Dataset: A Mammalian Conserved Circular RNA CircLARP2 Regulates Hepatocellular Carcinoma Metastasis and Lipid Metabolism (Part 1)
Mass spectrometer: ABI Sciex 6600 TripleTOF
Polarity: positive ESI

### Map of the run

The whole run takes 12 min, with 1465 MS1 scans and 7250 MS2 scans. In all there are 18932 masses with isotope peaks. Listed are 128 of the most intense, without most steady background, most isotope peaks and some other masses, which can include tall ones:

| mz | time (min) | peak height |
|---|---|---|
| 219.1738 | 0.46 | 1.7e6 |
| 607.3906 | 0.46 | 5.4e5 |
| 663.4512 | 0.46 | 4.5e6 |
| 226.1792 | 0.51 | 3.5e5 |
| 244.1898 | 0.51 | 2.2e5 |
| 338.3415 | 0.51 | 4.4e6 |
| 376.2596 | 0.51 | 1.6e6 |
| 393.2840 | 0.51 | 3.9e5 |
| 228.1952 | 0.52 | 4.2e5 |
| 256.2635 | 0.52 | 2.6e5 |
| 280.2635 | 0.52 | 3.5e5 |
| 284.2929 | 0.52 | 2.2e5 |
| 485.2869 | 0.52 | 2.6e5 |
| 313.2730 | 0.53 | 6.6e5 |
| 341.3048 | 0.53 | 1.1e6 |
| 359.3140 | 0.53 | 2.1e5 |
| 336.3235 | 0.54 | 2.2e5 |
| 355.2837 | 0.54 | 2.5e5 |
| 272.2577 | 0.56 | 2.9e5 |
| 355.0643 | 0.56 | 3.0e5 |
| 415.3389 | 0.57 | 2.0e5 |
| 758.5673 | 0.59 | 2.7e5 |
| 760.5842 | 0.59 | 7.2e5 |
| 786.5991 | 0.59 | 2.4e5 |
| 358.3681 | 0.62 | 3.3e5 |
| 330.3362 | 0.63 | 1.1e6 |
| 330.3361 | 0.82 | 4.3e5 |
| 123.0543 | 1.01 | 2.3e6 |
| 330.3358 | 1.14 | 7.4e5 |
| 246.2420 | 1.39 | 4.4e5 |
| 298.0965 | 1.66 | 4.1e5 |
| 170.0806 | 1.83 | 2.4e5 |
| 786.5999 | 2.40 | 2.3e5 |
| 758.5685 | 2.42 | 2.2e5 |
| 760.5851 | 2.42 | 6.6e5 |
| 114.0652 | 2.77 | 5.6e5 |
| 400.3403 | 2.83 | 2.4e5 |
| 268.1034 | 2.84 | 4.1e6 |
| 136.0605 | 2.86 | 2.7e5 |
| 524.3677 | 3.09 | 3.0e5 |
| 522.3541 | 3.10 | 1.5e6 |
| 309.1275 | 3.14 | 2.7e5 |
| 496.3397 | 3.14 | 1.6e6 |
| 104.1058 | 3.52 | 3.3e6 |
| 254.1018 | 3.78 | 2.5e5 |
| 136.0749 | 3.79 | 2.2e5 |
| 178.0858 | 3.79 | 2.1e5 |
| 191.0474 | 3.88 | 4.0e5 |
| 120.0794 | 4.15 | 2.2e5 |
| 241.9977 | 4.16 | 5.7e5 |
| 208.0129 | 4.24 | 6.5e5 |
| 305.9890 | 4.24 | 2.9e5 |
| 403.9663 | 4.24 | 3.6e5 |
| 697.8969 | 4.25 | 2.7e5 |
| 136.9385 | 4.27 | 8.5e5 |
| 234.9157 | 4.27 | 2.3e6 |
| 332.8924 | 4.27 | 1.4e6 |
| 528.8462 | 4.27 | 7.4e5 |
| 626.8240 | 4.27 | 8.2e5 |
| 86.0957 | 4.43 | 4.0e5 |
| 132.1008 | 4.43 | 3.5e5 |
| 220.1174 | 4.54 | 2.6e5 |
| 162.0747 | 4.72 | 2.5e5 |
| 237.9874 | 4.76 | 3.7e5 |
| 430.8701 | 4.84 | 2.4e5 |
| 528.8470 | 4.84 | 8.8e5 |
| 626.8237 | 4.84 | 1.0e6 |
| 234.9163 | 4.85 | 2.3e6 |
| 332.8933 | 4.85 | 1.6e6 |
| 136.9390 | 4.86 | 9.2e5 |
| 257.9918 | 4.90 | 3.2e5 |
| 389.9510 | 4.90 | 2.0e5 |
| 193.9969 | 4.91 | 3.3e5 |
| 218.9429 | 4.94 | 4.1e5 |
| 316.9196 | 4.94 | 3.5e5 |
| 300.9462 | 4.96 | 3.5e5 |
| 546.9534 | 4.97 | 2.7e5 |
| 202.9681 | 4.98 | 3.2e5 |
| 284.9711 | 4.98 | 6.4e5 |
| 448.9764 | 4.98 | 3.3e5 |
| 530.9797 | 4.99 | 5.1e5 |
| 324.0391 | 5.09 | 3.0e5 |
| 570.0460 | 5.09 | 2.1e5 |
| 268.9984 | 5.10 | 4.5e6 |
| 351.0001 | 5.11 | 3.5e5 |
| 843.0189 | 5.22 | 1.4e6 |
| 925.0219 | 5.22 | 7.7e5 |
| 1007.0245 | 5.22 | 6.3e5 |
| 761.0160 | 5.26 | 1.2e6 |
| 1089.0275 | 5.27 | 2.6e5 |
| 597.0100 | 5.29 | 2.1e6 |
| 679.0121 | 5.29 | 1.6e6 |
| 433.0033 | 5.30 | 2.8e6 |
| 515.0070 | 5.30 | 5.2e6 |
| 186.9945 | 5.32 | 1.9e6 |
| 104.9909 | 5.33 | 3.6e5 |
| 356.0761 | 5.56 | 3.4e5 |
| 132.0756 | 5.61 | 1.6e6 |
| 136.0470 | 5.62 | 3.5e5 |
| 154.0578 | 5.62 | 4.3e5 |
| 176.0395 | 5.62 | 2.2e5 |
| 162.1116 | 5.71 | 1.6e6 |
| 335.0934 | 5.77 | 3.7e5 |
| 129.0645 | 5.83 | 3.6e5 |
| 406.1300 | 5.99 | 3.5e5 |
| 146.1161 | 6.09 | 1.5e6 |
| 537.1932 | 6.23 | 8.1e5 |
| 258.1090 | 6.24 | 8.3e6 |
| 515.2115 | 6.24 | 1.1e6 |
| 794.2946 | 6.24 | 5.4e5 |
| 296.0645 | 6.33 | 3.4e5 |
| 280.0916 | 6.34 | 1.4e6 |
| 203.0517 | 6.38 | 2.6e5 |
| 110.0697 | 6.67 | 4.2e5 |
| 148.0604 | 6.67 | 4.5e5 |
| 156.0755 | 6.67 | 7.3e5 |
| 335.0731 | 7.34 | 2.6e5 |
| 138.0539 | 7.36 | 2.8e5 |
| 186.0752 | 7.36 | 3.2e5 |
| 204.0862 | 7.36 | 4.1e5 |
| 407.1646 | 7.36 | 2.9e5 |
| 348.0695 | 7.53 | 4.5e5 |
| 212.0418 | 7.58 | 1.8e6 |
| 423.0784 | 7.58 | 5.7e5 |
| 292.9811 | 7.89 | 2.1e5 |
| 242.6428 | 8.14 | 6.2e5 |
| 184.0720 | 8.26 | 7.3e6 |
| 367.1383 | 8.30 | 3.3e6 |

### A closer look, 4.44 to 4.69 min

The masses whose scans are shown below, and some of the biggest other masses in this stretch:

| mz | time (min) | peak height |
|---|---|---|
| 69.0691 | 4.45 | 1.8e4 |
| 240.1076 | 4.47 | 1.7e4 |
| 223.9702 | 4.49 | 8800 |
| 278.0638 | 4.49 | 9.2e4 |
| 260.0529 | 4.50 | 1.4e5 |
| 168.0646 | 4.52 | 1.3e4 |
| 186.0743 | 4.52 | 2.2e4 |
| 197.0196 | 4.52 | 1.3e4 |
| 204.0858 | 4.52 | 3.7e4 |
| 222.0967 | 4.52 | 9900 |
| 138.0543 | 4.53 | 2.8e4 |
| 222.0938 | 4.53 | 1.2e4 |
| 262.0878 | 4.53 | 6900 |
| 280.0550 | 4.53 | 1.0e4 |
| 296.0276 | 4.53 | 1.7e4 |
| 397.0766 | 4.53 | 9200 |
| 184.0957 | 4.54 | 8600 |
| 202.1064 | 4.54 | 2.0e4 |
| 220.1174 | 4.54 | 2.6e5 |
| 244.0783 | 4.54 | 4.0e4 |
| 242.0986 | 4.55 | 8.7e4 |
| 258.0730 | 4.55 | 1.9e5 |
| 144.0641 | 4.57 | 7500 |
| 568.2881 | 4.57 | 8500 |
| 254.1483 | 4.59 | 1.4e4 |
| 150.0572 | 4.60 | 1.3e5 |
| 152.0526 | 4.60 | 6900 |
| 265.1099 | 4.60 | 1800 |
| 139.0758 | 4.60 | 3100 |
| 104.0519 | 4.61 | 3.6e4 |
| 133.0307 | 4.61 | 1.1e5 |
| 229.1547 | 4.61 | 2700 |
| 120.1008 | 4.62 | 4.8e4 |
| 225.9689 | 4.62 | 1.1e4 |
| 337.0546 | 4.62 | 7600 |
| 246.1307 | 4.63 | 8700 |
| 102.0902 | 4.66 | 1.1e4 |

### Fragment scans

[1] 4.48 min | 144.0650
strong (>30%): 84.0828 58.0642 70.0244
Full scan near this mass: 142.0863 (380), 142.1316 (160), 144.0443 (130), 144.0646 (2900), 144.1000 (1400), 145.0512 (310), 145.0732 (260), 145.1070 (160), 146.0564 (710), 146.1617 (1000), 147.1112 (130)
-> The ion is C6H10NO3+. This scan alone may not settle the call.

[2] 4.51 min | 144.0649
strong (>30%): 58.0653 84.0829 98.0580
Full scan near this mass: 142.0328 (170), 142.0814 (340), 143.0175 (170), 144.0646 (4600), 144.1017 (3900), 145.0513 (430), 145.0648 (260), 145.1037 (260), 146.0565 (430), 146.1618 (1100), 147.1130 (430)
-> The ion is C6H10NO3+.

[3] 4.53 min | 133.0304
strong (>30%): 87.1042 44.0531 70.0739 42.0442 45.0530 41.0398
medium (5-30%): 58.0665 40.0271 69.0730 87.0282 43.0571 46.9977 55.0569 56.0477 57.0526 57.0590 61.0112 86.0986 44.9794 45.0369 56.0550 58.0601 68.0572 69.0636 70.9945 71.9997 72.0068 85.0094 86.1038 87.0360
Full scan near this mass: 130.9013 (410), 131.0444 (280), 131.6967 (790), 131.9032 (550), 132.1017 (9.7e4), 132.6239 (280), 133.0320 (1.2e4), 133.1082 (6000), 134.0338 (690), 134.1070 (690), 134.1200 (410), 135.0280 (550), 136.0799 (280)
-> The ion is C5H9O2S+. This scan alone may not settle the call. Some main peaks are unassigned, so the spectrum may be mixed.

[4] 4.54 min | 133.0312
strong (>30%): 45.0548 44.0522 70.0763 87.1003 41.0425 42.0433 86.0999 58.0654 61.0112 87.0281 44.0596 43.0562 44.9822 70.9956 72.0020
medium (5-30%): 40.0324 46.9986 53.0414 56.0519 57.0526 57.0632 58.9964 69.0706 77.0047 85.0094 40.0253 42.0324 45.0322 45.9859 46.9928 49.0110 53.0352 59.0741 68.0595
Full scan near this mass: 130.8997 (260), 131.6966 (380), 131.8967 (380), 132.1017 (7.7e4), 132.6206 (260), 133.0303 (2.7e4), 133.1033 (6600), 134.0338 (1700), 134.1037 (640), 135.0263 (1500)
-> The ion is C5H9O2S+. This scan alone may not settle the call. Some main peaks are unassigned, so the spectrum may be mixed.

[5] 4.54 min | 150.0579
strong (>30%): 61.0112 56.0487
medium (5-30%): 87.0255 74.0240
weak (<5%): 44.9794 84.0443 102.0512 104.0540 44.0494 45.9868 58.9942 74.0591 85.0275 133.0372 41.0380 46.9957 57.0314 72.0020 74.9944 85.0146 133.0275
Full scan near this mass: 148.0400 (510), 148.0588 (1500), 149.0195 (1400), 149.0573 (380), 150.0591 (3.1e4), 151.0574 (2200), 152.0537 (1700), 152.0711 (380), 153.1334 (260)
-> Putatively Methionine (C5H11NO2S, [M+H]+): CSCCC(N)C(=O)O. Belongs to Organic acids and derivatives > Carboxylic acids and derivatives.
Assigned peaks:
- 44.9794 CHS+
- 56.0487 C3H6N+ (loss of C2H6O2S)
- 58.9942 C2H3S+ (loss of C3H9NO2)
- 61.0112 C2H5S+ (loss of C3H7NO2)
- 74.0240 C2H4NO2+ (loss of C3H8S)
- 84.0443 C4H6NO+
- 85.0275 C4H5O2+
- 87.0255 C4H7S+ (loss of CH5NO2)
- 104.0540 C4H10NS+ (loss of CH2O2)

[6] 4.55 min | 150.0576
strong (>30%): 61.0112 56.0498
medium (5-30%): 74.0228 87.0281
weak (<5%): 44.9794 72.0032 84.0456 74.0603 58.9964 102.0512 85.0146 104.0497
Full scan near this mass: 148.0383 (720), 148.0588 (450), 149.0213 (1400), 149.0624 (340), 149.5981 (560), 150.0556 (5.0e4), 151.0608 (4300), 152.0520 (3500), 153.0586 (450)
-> Level 2: Methionine | C5H11NO2S | [M+H]+ | CSCCC(N)C(=O)O Stereochemistry is not determined. (Organic acids and derivatives / Carboxylic acids and derivatives).
Assigned peaks:
- 56.0498 C3H6N+ (loss of C2H6O2S)
- 61.0112 C2H5S+ (loss of C3H7NO2)
- 74.0228 C2H4NO2+ (loss of C3H8S)
- 74.0603 C3H8NO+ (loss of C2H4OS)
- 84.0456 C4H6NO+

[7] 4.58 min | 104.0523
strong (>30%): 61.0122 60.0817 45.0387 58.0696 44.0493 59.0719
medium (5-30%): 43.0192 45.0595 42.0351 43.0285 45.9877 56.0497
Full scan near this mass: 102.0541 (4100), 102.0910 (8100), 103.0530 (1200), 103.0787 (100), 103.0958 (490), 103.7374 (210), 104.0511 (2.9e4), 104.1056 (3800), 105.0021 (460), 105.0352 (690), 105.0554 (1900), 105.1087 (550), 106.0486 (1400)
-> The ion is C4H10NS+. This scan alone may not settle the call. Some main peaks are unassigned, so the spectrum may be mixed.

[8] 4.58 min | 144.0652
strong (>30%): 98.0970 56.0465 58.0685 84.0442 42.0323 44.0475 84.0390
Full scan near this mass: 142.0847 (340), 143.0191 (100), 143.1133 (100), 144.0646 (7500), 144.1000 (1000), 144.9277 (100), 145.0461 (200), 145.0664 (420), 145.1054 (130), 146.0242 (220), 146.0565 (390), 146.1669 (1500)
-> Ion formula probably C6H10NO3+. Some main peaks are unassigned, so the spectrum may be mixed.

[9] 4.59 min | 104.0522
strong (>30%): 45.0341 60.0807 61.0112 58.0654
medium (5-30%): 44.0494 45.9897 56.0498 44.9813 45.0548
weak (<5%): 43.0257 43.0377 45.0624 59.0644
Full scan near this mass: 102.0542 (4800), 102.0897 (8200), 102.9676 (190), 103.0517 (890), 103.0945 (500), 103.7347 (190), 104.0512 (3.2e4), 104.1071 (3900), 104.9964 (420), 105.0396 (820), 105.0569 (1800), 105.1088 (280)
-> C4H10NS+; most likely C4H9NS as [M+H]+. No structure assigned. Confidence 0.94.
Structure candidates for C4H9NS [M+H]+, most likely first:
- Thiomorpholine, C1CSCCN1, p=27%
- 2-methyl-1,3-thiazolidine, CC1NCCS1, p=5%
- something else, p=68%
Assigned peaks:
- 44.0494 C2H6N+ (loss of C2H4S)
- 56.0498 C3H6N+ (loss of CH4S)
- 58.0654 C3H8N+ (loss of CH2S)
- 60.0807 C3H10N+ (loss of CS)
- 61.0112 C2H5S+ (loss of C2H5N)

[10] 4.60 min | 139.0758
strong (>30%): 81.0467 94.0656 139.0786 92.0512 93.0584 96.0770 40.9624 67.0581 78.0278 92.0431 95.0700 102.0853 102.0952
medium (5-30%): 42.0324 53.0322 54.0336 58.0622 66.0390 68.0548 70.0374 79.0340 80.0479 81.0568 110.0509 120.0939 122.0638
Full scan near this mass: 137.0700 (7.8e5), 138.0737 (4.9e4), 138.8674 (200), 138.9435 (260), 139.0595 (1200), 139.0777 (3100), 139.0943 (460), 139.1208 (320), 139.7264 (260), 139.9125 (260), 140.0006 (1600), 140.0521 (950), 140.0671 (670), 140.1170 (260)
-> Small ions: 94.0656 C6H8N+. The spectrum may be mixed.

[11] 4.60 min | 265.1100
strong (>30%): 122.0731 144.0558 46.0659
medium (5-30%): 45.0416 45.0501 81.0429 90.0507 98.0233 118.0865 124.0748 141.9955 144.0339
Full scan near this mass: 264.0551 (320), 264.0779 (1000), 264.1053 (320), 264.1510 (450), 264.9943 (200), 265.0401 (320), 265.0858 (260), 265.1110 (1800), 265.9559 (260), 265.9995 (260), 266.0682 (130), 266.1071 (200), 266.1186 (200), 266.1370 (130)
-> Tentatively Thiamine, Cc1ncc(C[n+]2csc(CCO)c2C)c(N)n1 or a related isomer (C12H17N4OS, [M]+). Confidence 0.57.
Structure candidates for C12H17N4OS [M]+, most likely first:
- Thiamine, Cc1ncc(C[n+]2csc(CCO)c2C)c(N)n1, p=33%
- Cc1nc(N)cc(C[n+]2csc(CCO)c2C)n1, p=10%
- something else, p=57%
Assigned peaks:
- 46.0659 C2H8N+
- 122.0731 C3H12N3S+
- 144.0558 C8H6N3+

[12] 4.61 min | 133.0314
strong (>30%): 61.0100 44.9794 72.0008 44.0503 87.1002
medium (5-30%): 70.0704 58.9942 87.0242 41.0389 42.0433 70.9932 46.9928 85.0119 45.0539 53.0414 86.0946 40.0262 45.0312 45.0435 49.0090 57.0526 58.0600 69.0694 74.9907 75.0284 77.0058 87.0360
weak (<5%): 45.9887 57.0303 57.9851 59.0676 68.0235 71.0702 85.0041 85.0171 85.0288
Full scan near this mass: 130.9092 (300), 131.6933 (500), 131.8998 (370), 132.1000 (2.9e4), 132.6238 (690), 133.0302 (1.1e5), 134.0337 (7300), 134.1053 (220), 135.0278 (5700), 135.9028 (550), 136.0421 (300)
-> C5H9O2S+; most likely C5H8O2S as [M+H]+. No structure assigned. Confidence 0.88.
Assigned peaks:
- 41.0389 C3H5+ (loss of C2H4O2S)
- 44.9794 CHS+ (loss of C4H8O2)
- 58.9942 C2H3S+ (loss of C3H6O2)
- 61.0100 C2H5S+ (loss of C3H4O2)
- 69.0694 C5H9+ (loss of O2S)
- 74.9907 C2H3OS+ (loss of C3H6O)
- 77.0058 C2H5OS+ (loss of C3H4O)
- 85.0119 C4H5S+ (loss of CH4O2)

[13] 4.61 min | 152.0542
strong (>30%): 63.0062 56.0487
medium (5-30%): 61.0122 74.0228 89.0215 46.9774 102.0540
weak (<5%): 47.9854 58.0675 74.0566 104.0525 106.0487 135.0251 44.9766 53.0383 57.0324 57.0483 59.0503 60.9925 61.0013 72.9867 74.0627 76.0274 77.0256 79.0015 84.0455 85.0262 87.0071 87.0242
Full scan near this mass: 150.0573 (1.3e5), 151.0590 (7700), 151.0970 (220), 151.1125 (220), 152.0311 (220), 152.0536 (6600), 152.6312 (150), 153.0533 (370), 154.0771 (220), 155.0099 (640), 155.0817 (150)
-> Tentative formulas, best first: C4H10NO5+ 0.74. If right, neutral C4H9NO5, [M+H]+. Under C4H10NO5+: assigned ions: 106.0487 C3H8NO3+, 74.0228 C2H4NO2+, 63.0062 CH3O3+, 56.0487 C3H6N+.

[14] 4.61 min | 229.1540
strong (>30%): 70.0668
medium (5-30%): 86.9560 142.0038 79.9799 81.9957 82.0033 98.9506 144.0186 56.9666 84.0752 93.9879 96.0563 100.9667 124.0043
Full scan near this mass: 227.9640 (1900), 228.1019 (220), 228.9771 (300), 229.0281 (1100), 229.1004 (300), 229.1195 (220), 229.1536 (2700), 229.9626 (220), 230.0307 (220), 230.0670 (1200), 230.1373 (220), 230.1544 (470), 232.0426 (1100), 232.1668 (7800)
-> Ion formula probably C11H21N2O3+. This scan alone may not settle the call. Some main peaks are unassigned, so the spectrum may be mixed.

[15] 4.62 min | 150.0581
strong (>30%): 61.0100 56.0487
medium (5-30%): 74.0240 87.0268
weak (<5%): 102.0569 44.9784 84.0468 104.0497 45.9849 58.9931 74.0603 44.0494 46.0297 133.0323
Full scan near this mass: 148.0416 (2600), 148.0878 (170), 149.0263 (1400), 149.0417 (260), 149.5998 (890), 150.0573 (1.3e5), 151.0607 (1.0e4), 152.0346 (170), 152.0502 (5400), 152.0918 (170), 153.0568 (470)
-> C5H11NO2S, seen as [M+H]+. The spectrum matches Methionine, CSCCC(N)C(=O)O (MSI level 2). Belongs to Carboxylic acids and derivatives.
Assigned peaks:
- 56.0487 C3H6N+ (loss of C2H6O2S)
- 61.0100 C2H5S+ (loss of C3H7NO2)
- 74.0240 C2H4NO2+ (loss of C3H8S)
- 74.0603 C3H8NO+ (loss of C2H4OS)
- 87.0268 C4H7S+ (loss of CH5NO2)
- 133.0323 C5H9O2S+ (loss of NH3)

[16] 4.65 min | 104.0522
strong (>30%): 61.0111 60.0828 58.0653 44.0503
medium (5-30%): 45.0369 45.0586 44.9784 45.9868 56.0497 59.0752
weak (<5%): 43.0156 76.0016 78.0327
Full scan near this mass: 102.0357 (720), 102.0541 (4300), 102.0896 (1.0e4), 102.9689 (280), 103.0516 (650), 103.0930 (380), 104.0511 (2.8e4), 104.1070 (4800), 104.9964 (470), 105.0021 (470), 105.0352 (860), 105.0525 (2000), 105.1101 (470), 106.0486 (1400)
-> C4H10NS+; most likely C4H9NS as [M+H]+. No structure assigned. Confidence 0.93.
Structure candidates for C4H9NS [M+H]+, most likely first:
- Thiomorpholine, C1CSCCN1, p=27%
- 2-methyl-1,3-thiazolidine, CC1NCCS1, p=5%
- something else, p=68%
Assigned peaks:
- 44.0503 C2H6N+ (loss of C2H4S)
- 44.9784 CHS+ (loss of C3H9N)
- 56.0497 C3H6N+ (loss of CH4S)
- 58.0653 C3H8N+ (loss of CH2S)
- 61.0111 C2H5S+ (loss of C2H5N)

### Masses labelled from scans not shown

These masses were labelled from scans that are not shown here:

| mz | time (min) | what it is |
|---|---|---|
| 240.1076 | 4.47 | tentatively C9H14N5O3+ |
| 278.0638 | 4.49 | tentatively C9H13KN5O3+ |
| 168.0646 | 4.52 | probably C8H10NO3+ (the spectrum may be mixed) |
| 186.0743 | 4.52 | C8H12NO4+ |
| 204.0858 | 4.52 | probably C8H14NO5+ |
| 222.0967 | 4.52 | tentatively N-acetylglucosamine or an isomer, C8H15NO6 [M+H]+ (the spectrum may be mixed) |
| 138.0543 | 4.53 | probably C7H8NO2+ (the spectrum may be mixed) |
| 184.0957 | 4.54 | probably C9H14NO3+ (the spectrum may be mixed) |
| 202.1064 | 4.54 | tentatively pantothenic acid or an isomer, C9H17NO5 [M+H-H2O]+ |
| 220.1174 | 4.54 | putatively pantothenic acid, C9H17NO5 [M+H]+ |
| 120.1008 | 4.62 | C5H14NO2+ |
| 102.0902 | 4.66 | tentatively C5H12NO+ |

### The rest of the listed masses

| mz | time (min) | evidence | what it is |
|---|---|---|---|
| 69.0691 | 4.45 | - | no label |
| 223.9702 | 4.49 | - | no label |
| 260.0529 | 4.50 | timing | probably [M+K]+ of the molecule that gives 222.0967 (tentatively N-acetylglucosamine or an isomer) |
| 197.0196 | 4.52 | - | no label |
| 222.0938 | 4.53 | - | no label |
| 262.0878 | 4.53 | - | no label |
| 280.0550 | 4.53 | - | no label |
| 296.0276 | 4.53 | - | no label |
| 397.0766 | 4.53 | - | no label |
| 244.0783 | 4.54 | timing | probably [M+Na]+ of the molecule that gives 222.0967 (tentatively N-acetylglucosamine or an isomer) |
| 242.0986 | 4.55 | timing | probably [M+Na]+ of the molecule that gives 220.1174 (putatively pantothenic acid) |
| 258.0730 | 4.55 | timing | probably [M+K]+ of the molecule that gives 220.1174 (putatively pantothenic acid) |
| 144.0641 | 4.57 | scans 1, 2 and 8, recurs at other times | probably C6H10NO3+ (perhaps background, or a peak's tail) |
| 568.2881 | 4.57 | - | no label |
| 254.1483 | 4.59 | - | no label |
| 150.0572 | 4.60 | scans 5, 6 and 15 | putatively Methionine, C5H11NO2S [M+H]+ |
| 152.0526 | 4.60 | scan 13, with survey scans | probably an isotope peak of 150.0572 |
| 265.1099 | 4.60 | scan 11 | tentatively Thiamine or an isomer, C12H17N4OS [M]+ |
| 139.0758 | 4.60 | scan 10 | no label |
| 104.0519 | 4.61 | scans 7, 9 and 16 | probably C4H9NS [M+H]+ |
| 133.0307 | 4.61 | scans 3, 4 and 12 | probably C5H8O2S [M+H]+ |
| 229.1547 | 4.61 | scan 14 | tentatively C11H21N2O3+ (the spectrum may be mixed) |
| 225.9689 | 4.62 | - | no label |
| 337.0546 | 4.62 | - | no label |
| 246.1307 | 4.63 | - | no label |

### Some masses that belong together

- At 4.52 min, 3 masses probably come from one molecule, tentatively N-acetylglucosamine or an isomer (C8H15NO6): 222.0967 [M+H]+, 244.0783 [M+Na]+ and 260.0529 [M+K]+.
- At 4.54 min, 3 masses probably come from one molecule, putatively pantothenic acid (C9H17NO5): 220.1174 [M+H]+, 242.0986 [M+Na]+ and 258.0730 [M+K]+.